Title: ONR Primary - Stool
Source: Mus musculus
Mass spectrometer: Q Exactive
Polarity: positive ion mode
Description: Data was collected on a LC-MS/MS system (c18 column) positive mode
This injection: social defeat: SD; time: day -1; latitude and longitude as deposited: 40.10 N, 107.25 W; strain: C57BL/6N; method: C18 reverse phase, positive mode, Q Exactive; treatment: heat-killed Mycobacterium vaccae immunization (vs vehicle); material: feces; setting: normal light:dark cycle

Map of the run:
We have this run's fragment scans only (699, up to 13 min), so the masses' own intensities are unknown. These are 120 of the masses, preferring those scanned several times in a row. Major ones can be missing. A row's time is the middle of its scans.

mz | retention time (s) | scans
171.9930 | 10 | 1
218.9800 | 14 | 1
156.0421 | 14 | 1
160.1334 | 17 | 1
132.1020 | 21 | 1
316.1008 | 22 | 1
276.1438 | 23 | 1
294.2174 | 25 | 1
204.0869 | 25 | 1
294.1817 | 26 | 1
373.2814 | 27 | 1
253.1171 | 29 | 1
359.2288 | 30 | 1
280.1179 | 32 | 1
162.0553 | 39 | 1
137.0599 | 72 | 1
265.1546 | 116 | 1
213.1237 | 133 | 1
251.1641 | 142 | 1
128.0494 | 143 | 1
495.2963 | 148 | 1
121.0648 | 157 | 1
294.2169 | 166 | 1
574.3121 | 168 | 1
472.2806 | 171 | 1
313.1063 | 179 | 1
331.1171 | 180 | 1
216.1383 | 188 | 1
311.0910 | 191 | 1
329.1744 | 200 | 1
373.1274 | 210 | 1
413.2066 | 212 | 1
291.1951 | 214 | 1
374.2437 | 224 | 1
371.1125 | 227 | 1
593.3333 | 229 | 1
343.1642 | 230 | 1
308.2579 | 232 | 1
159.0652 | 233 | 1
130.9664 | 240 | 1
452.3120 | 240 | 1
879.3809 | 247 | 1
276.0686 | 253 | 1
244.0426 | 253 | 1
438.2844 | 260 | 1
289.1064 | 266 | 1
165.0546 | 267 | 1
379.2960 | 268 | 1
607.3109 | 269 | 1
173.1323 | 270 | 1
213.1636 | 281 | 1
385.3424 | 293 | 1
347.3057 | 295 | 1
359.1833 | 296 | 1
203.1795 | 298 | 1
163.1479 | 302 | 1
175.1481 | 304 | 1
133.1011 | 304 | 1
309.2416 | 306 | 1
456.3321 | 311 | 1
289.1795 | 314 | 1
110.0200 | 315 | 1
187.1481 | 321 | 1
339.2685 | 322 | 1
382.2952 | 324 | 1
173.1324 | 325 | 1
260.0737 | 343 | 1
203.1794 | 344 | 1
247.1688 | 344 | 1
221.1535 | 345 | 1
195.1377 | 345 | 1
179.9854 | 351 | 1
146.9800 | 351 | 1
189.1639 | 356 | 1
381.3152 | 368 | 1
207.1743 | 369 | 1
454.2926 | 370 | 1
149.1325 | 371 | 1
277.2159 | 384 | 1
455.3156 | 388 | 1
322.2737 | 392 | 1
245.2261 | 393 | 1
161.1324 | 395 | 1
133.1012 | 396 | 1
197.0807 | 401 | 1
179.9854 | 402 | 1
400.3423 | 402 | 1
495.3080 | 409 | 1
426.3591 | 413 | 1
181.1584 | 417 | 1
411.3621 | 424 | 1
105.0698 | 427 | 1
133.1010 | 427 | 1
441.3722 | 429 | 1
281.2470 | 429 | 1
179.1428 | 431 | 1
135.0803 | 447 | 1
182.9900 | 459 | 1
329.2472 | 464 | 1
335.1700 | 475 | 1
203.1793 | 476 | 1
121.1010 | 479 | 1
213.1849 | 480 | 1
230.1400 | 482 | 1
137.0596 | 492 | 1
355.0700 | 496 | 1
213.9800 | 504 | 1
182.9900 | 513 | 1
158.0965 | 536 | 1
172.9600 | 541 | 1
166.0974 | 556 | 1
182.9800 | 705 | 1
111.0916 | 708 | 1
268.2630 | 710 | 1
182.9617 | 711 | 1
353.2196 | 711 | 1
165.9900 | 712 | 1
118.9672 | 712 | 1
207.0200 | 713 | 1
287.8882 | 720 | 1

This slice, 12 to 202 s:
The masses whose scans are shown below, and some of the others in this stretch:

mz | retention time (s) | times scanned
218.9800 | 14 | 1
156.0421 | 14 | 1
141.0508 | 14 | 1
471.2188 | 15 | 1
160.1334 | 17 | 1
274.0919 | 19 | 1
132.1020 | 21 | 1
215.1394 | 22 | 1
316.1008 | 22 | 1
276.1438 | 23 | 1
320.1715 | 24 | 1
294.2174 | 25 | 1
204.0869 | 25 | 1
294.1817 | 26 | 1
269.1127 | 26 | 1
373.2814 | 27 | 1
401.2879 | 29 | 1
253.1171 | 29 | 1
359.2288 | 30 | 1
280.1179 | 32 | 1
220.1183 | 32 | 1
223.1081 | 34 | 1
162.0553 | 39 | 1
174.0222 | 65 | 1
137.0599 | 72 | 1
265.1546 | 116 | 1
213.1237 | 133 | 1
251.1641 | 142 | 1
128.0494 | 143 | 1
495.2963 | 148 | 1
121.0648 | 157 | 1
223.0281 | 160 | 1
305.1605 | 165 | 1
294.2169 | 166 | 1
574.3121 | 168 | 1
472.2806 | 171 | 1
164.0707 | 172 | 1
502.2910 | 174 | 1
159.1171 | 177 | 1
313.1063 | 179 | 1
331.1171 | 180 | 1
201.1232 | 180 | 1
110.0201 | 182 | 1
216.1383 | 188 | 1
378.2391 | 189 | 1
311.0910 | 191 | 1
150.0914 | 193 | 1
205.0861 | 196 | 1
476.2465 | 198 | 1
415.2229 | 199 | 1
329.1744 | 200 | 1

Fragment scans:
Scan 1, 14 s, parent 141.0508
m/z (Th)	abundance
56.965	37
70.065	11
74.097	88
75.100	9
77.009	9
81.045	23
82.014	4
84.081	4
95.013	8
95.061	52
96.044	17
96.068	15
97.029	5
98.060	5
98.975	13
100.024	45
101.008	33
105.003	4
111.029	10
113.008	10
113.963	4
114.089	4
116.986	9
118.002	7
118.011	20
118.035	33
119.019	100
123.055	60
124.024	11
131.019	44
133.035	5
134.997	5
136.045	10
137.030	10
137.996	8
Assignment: Losses from the precursor: NH3 to 124.024.

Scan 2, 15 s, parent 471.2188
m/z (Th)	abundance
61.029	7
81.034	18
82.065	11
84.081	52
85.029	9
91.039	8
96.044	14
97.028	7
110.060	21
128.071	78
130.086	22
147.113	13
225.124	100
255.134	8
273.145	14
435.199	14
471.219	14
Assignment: Ion formula C18H35N2O12+; adduct and structure open.
Assigned peaks:
  61.029: C2H5O2+
  81.034: C5H5O+
  82.065: C5H8N+
  84.081: C5H10N+
  85.029: C4H5O2+
  91.039: C3H7O3+
  96.044: C5H6NO+
  97.028: C5H5O2+
  110.060: C6H8NO+
  128.071: C6H10NO2+
  130.086: C6H12NO2+
  147.113: C6H15N2O2+
  225.124: C11H17N2O3+
  255.134: C12H19N2O4+
  273.145: C12H21N2O5+
  435.199: C18H31N2O10+ (loss of 2 H2O)
  471.219: precursor

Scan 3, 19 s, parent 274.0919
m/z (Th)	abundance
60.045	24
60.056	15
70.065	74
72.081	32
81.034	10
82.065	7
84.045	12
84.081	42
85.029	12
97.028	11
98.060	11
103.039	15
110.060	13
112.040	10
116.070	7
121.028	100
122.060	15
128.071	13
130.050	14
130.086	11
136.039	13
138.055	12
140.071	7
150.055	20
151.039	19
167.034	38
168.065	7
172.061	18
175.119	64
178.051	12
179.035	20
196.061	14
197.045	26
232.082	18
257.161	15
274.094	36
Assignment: Tentatively N-acetylneuraminate, CC(=O)NC1C(O)CC(O)(C(=O)O)OC1C(O)C(O)CO or a related isomer (C11H19NO9, [M+H-2H2O]+).
Ranked candidates:
  N-acetylneuraminate, CC(=O)NC1C(O)CC(O)(C(=O)O)OC1C(O)C(O)CO as [M+H-2H2O]+, p=50%
  5-N-Acetyl-2-deoxy-2,3-didehydro-neuraminic acid, CC(=O)NC1C(O)C=C(C(=O)O)OC1C(O)C(O)CO as [M+H-H2O]+, p=21%
  N-acetyl-2,7-anhydro-alpha-neuraminic acid, CC(=O)NC1C(O)CC2(C(=O)O)OC(C(O)CO)C1O2 as [M+H-H2O]+, p=4%
  Aceneuramic acid, CC(=O)NC(C(O)CC(=O)C(=O)O)C(O)C(O)C(O)CO as [M+H-2H2O]+, p=4%
  CC(=O)NC1C2CC(O)(OC1C(O)C(O)CO)C(=O)O2 as [M+H-H2O]+, p=3%
  none of these, p=18%
Assigned peaks:
  60.045: C2H6NO+
  70.065: C4H8N+
  72.081: C4H10N+
  81.034: C5H5O+
  82.065: C5H8N+
  84.045: C4H6NO+
  84.081: C5H10N+
  85.029: C4H5O2+
  97.028: C5H5O2+
  98.060: C5H8NO+
  103.039: C4H7O3+
  110.060: C6H8NO+
  112.040: C5H6NO2+
  116.070: C5H10NO2+
  121.028: C7H5O2+
  122.060: C7H8NO+
  128.071: C6H10NO2+
  130.050: C5H8NO3+
  130.086: C6H12NO2+
  136.039: C7H6NO2+
  138.055: C7H8NO2+
  140.071: C7H10NO2+
  150.055: C8H8NO2+
  151.039: C8H7O3+
  167.034: C8H7O4+
  168.065: C8H10NO3+
  172.061: C7H10NO4+
  178.051: C9H8NO3+
  179.035: C9H7O4+
  196.061: C9H10NO4+ (loss of C2H6O3)
  197.045: C9H9O5+ (loss of C2H7NO2)
  232.082: C9H14NO6+ (loss of C2H2O)
  274.094: precursor

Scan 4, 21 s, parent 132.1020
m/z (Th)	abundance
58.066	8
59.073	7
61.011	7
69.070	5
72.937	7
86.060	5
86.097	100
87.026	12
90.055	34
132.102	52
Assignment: Ion formula C6H14NO2+; adduct and structure open. Class: Carboxylic acids and derivatives. May be an in-source fragment.
Assigned peaks:
  58.066: C3H8N+ (loss of C3H6O2)
  69.070: C5H9+ (loss of CH5NO2)
  86.060: C4H8NO+ (loss of C2H6O)
  86.097: C5H12N+ (loss of CH2O2)
  90.055: C3H8NO2+ (loss of C3H6)
  132.102: precursor

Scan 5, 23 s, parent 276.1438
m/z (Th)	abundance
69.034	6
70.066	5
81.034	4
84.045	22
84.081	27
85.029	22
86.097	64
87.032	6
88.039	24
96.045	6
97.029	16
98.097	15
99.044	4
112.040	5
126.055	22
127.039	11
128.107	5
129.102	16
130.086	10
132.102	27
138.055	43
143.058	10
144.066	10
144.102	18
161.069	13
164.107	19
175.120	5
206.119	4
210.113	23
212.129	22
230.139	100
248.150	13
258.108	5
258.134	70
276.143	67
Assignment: Ion formula C12H22NO6+; adduct and structure open.
Assigned peaks:
  69.034: C4H5O+
  70.066: C4H8N+
  81.034: C5H5O+
  84.045: C4H6NO+
  84.081: C5H10N+
  85.029: C4H5O2+
  86.097: C5H12N+
  88.039: C3H6NO2+
  96.045: C5H6NO+
  97.029: C5H5O2+
  98.097: C6H12N+
  99.044: C5H7O2+
  112.040: C5H6NO2+
  126.055: C6H8NO2+
  127.039: C6H7O3+
  128.107: C7H14NO+
  130.086: C6H12NO2+
  132.102: C6H14NO2+
  138.055: C7H8NO2+
  144.066: C6H10NO3+
  144.102: C7H14NO2+
  164.107: C10H14NO+
  210.113: C11H16NO3+
  212.129: C11H18NO3+ (loss of CH2O2 + H2O)
  230.139: C11H20NO4+ (loss of CH2O2)
  248.150: C11H22NO5+ (loss of CO)
  258.134: C12H20NO5+ (loss of H2O)
  276.143: precursor

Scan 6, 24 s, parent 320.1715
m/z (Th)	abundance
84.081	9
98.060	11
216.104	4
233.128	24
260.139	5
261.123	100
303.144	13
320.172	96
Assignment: Tentatively N=C(N)NCCCC1NC(=O)C(Cc2ccc(O)cc2)NC1=O or a related isomer (C15H21N5O3, [M+H]+).
Assigned peaks:
  84.081: C5H10N+
  98.060: C5H8NO+
  233.128: C13H17N2O2+ (loss of C2H5N3O)
  260.139: C14H18N3O2+ (loss of CH4N2O)
  261.123: C14H17N2O3+ (loss of CH5N3)
  303.144: C15H19N4O3+ (loss of NH3)
  320.172: precursor

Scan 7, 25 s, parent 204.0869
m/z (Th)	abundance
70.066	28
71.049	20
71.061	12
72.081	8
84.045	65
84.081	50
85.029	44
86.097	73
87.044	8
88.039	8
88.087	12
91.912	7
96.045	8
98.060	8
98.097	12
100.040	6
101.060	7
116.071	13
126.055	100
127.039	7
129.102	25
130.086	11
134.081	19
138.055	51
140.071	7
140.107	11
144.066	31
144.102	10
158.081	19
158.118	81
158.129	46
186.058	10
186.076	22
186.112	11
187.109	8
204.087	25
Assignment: Ion formula C8H14NO5+; adduct and structure open.
Assigned peaks:
  70.066: C4H8N+
  71.049: C4H7O+
  72.081: C4H10N+
  84.045: C4H6NO+
  84.081: C5H10N+
  85.029: C4H5O2+
  86.097: C5H12N+
  87.044: C4H7O2+
  88.039: C3H6NO2+
  96.045: C5H6NO+
  98.060: C5H8NO+
  98.097: C6H12N+
  100.040: C4H6NO2+
  101.060: C5H9O2+
  116.071: C5H10NO2+ (loss of C3H4O3)
  126.055: C6H8NO2+ (loss of C2H6O3)
  127.039: C6H7O3+ (loss of C2H7NO2)
  130.086: C6H12NO2+ (loss of C2H2O3)
  134.081: C5H12NO3+ (loss of C3H2O2)
  138.055: C7H8NO2+
  140.071: C7H10NO2+ (loss of CH2O2 + H2O)
  144.066: C6H10NO3+ (loss of C2H4O2)
  158.081: C7H12NO3+ (loss of CH2O2)
  186.076: C8H12NO4+ (loss of H2O)
  204.087: precursor

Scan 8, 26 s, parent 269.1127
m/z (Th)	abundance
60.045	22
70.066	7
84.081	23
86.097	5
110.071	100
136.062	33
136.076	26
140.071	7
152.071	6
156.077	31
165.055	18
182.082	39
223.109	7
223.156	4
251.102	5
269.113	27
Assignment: Tentatively Ser-Tyr, NC(CO)C(=O)NC(Cc1ccc(O)cc1)C(=O)O or a related isomer (C12H16N2O5, [M+H]+).

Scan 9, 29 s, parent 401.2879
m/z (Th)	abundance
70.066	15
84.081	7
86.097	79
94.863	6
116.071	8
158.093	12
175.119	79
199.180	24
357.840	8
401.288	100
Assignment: Likely formula C18H36N6O4 ([M+H]+, ion C18H37N6O4+). Class: Polypeptides. This scan alone may not settle the call.
Ranked candidates for C18H36N6O4 [M+H]+:
  leucylleucylarginine, CC(C)CC(N)C(=O)NC(CC(C)C)C(=O)NC(CCCN=C(N)N)C(=O)O, p=10%
  leucylisoleucylarginine, CCC(C)C(NC(=O)C(N)CC(C)C)C(=O)NC(CCCN=C(N)N)C(=O)O, p=4%
  none of these, p=86%
Assigned peaks:
  70.066: C4H8N+
  84.081: C5H10N+
  86.097: C5H12N+
  116.071: C5H10NO2+
  158.093: C6H12N3O2+
  175.119: C6H15N4O2+
  199.180: C11H23N2O+
  401.288: precursor

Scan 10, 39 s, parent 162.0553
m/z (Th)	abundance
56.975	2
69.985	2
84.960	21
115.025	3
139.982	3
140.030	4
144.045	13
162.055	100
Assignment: Likely metal adduct ion.

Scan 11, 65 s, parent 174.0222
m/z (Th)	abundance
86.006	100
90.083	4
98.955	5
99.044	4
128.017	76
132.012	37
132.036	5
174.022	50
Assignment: Likely formula C6H7NO3S ([M+H]+, ion C6H8NO3S+).
Ranked candidates for C6H7NO3S [M+H]+:
  CC(=O)C1=NC(C(=O)O)CS1 (in silico), p=21%
  7-oxo-4-thia-1-azabicyclo[3.2.0]heptane-2-carboxylic acid, O=C(O)C1CSC2CC(=O)N21, p=7%
  none of these, p=72%
Assigned peaks:
  86.006: C3H4NS+ (loss of C3H4O3)
  99.044: C5H7O2+ (loss of CHNOS)
  128.017: C5H6NOS+ (loss of CH2O2)
  132.012: C4H6NO2S+ (loss of C2H2O)
  174.022: precursor

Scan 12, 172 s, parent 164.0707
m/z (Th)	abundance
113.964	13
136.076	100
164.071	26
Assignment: Likely formula C9H9NO2 ([M+H]+, ion C9H10NO2+).
Ranked candidates for C9H9NO2 [M+H]+:
  6-methyl-4H-1,2-benzoxazin-3-one, Cc1ccc2c(c1)CC(=O)NO2, p=6%
  3,4-dihydro-2H-pyrano[3,2-c]pyridine-8-carbaldehyde, O=Cc1cncc2c1OCCC2, p=4%
  2-methyl-2,3-dihydrofuro[3,2-b]pyridine-6-carbaldehyde, CC1Cc2ncc(C=O)cc2O1, p=4%
  none of these, p=86%
Assigned peaks:
  136.076: C8H10NO+ (loss of CO)
  164.071: precursor

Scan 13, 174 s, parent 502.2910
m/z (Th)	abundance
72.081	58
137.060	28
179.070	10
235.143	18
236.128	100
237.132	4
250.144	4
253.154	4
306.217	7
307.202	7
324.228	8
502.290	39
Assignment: Likely formula C27H39N3O6 ([M+H]+, ion C27H40N3O6+).
Ranked candidates for C27H39N3O6 [M+H]+:
  COc1cc(CCC(=O)NCCCCNCCCNC(=O)CCc2ccc(O)c(OC)c2)ccc1O (in silico), p=16%
  COc1ccc(CCC(=O)NCCCCNCCCNC(=O)CCc2ccc(OC)c(O)c2)cc1O (in silico), p=3%
  none of these, p=81%
Assigned peaks:
  72.081: C4H10N+
  137.060: C8H9O2+
  179.070: C10H11O3+
  235.143: C13H19N2O2+
  236.128: C13H18NO3+
  250.144: C14H20NO3+
  253.154: C13H21N2O3+
  306.217: C17H28N3O2+
  307.202: C17H27N2O3+
  324.228: C17H30N3O3+
  502.290: precursor

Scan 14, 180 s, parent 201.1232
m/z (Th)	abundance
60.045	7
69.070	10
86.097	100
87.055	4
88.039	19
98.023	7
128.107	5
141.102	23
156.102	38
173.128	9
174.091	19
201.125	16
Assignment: Ion formula C9H17N2O3+; adduct and structure open.
Assigned peaks:
  60.045: C2H6NO+
  69.070: C5H9+
  86.097: C5H12N+
  87.055: C3H7N2O+
  88.039: C3H6NO2+
  98.023: C4H4NO2+
  128.107: C7H14NO+ (loss of C2H3NO2)
  141.102: C7H13N2O+ (loss of C2H4O2)
  156.102: C8H14NO2+ (loss of CH3NO)
  173.128: C8H17N2O2+ (loss of CO)
  201.125: precursor

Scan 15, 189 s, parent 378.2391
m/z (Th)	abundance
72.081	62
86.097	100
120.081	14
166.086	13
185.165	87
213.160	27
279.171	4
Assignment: Likely formula C20H31N3O4 ([M+H]+, ion C20H32N3O4+). Class: Polypeptides.
Ranked candidates for C20H31N3O4 [M+H]+:
  Ile-Val-Phe, CCC(C)C(N)C(=O)NC(C(=O)NC(Cc1ccccc1)C(=O)O)C(C)C, p=44%
  Leu-Val-Phe, CC(C)CC(N)C(=O)NC(C(=O)NC(Cc1ccccc1)C(=O)O)C(C)C, p=4%
  Val-Ile-Phe, CCC(C)C(NC(=O)C(N)C(C)C)C(=O)NC(Cc1ccccc1)C(=O)O, p=3%
  none of these, p=49%
Assigned peaks:
  72.081: C4H10N+
  86.097: C5H12N+
  120.081: C8H10N+
  166.086: C9H12NO2+
  185.165: C10H21N2O+
  213.160: C11H21N2O2+
  279.171: C15H23N2O3+ (loss of C5H9NO)

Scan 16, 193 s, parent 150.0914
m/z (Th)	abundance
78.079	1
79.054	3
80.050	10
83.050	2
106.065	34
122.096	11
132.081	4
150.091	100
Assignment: Ion formula C9H12NO+; adduct and structure open.
Assigned peaks:
  79.054: C6H7+ (loss of C3H5NO)
  80.050: C5H6N+ (loss of C4H6O)
  83.050: C5H7O+ (loss of C4H5N)
  106.065: C7H8N+ (loss of C2H4O)
  122.096: C8H12N+ (loss of CO)
  132.081: C9H10N+ (loss of H2O)
  150.091: precursor

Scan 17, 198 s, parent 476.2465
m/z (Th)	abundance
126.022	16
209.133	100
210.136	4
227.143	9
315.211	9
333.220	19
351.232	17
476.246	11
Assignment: Ion formula C26H38NO5S+; adduct and structure open.
Assigned peaks:
  126.022: C2H8NO3S+
  209.133: C16H17+
  227.143: C16H19O+
  315.211: C24H27+
  351.232: C24H31O2+
  476.246: precursor

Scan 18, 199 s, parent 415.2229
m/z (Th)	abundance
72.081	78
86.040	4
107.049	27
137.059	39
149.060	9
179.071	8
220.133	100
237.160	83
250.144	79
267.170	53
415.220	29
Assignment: Likely formula C23H30N2O5 ([M+H]+, ion C23H31N2O5+).
Ranked candidates for C23H30N2O5 [M+H]+:
  COc1cc(CCC(=O)NCCCCNC(=O)CCc2ccc(O)cc2)ccc1O (in silico), p=20%
  none of these, p=80%
Assigned peaks:
  72.081: C4H10N+
  107.049: C7H7O+
  137.059: C8H9O2+
  149.060: C9H9O2+
  179.071: C10H11O3+
  220.133: C13H18NO2+
  237.160: C13H21N2O2+
  250.144: C14H20NO3+
  267.170: C14H23N2O3+
  415.220: precursor

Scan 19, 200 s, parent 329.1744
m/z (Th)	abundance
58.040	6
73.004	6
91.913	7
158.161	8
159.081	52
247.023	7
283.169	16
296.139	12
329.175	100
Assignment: Ion formula C20H25O4+; adduct and structure open.
Ranked candidates for C20H24O4 [M+H]+:
  CC12CCC3c4ccc(O)cc4CCC3C1C(CC(=O)O)CC2=O, p=16%
  COc1ccc2c(c1)CCC1C2CCC2(C)C(=O)CC(C(=O)O)C12, p=12%
  CC12CCC3c4ccc(O)cc4CCC3C1CC(CC(=O)O)C2=O, p=8%
  none of these, p=64%
Assigned peaks:
  159.081: C11H11O+
  283.169: C19H23O2+ (loss of CH2O2)
  329.175: precursor

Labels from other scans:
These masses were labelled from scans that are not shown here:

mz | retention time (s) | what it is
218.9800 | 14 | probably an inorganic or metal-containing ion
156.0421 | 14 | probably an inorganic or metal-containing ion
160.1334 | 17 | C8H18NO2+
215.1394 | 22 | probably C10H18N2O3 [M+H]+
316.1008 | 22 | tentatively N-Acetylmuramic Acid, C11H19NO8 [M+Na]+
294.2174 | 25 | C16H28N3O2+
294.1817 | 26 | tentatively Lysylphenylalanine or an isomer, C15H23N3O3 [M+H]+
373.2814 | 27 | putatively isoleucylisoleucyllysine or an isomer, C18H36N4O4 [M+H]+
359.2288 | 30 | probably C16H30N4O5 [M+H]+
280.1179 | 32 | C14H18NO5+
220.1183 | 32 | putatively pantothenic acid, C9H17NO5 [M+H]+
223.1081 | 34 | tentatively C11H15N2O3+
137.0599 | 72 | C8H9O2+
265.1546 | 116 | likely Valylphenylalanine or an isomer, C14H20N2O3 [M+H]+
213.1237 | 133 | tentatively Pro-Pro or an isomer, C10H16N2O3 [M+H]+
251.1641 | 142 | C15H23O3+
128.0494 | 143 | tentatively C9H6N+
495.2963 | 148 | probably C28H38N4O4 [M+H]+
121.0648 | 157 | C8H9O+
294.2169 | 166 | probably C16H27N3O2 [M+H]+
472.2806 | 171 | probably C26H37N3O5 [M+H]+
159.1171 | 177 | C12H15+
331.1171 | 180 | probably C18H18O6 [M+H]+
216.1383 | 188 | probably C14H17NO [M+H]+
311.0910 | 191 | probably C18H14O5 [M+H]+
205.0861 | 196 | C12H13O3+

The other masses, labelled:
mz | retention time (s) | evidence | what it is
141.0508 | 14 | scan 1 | not assigned
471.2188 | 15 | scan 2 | C18H35N2O12+
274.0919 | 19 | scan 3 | tentatively N-acetylneuraminate or an isomer, C11H19NO9 [M+H-2H2O]+
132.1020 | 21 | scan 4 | C6H14NO2+
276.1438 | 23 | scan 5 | C12H22NO6+
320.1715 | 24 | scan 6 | tentatively N=C(N)NCCCC1NC(=O)C(Cc2ccc(O)cc2)NC1=O or an isomer, C15H21N5O3 [M+H]+
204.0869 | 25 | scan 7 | C8H14NO5+
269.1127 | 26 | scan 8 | tentatively Ser-Tyr or an isomer, C12H16N2O5 [M+H]+
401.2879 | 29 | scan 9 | probably C18H36N6O4 [M+H]+
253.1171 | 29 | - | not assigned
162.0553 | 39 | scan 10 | probably a metal adduct ion
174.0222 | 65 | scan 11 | probably C6H7NO3S [M+H]+
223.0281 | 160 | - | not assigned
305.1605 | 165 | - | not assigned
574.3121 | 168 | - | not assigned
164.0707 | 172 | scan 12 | probably C9H9NO2 [M+H]+
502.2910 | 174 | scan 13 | probably C27H39N3O6 [M+H]+
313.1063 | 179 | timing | probably [M+H-H2O]+ of the molecule that gives 331.1171 (C18H18O6)
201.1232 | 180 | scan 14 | C9H17N2O3+
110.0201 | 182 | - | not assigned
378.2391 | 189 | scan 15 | probably C20H31N3O4 [M+H]+
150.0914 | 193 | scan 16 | C9H12NO+
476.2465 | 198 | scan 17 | C26H38NO5S+
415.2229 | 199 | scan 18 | probably C23H30N2O5 [M+H]+
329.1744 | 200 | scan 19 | C20H25O4+

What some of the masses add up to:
- At 180 s, 2 masses probably come from one molecule, C18H18O6: 331.1171 [M+H]+ and 313.1063 [M+H-H2O]+.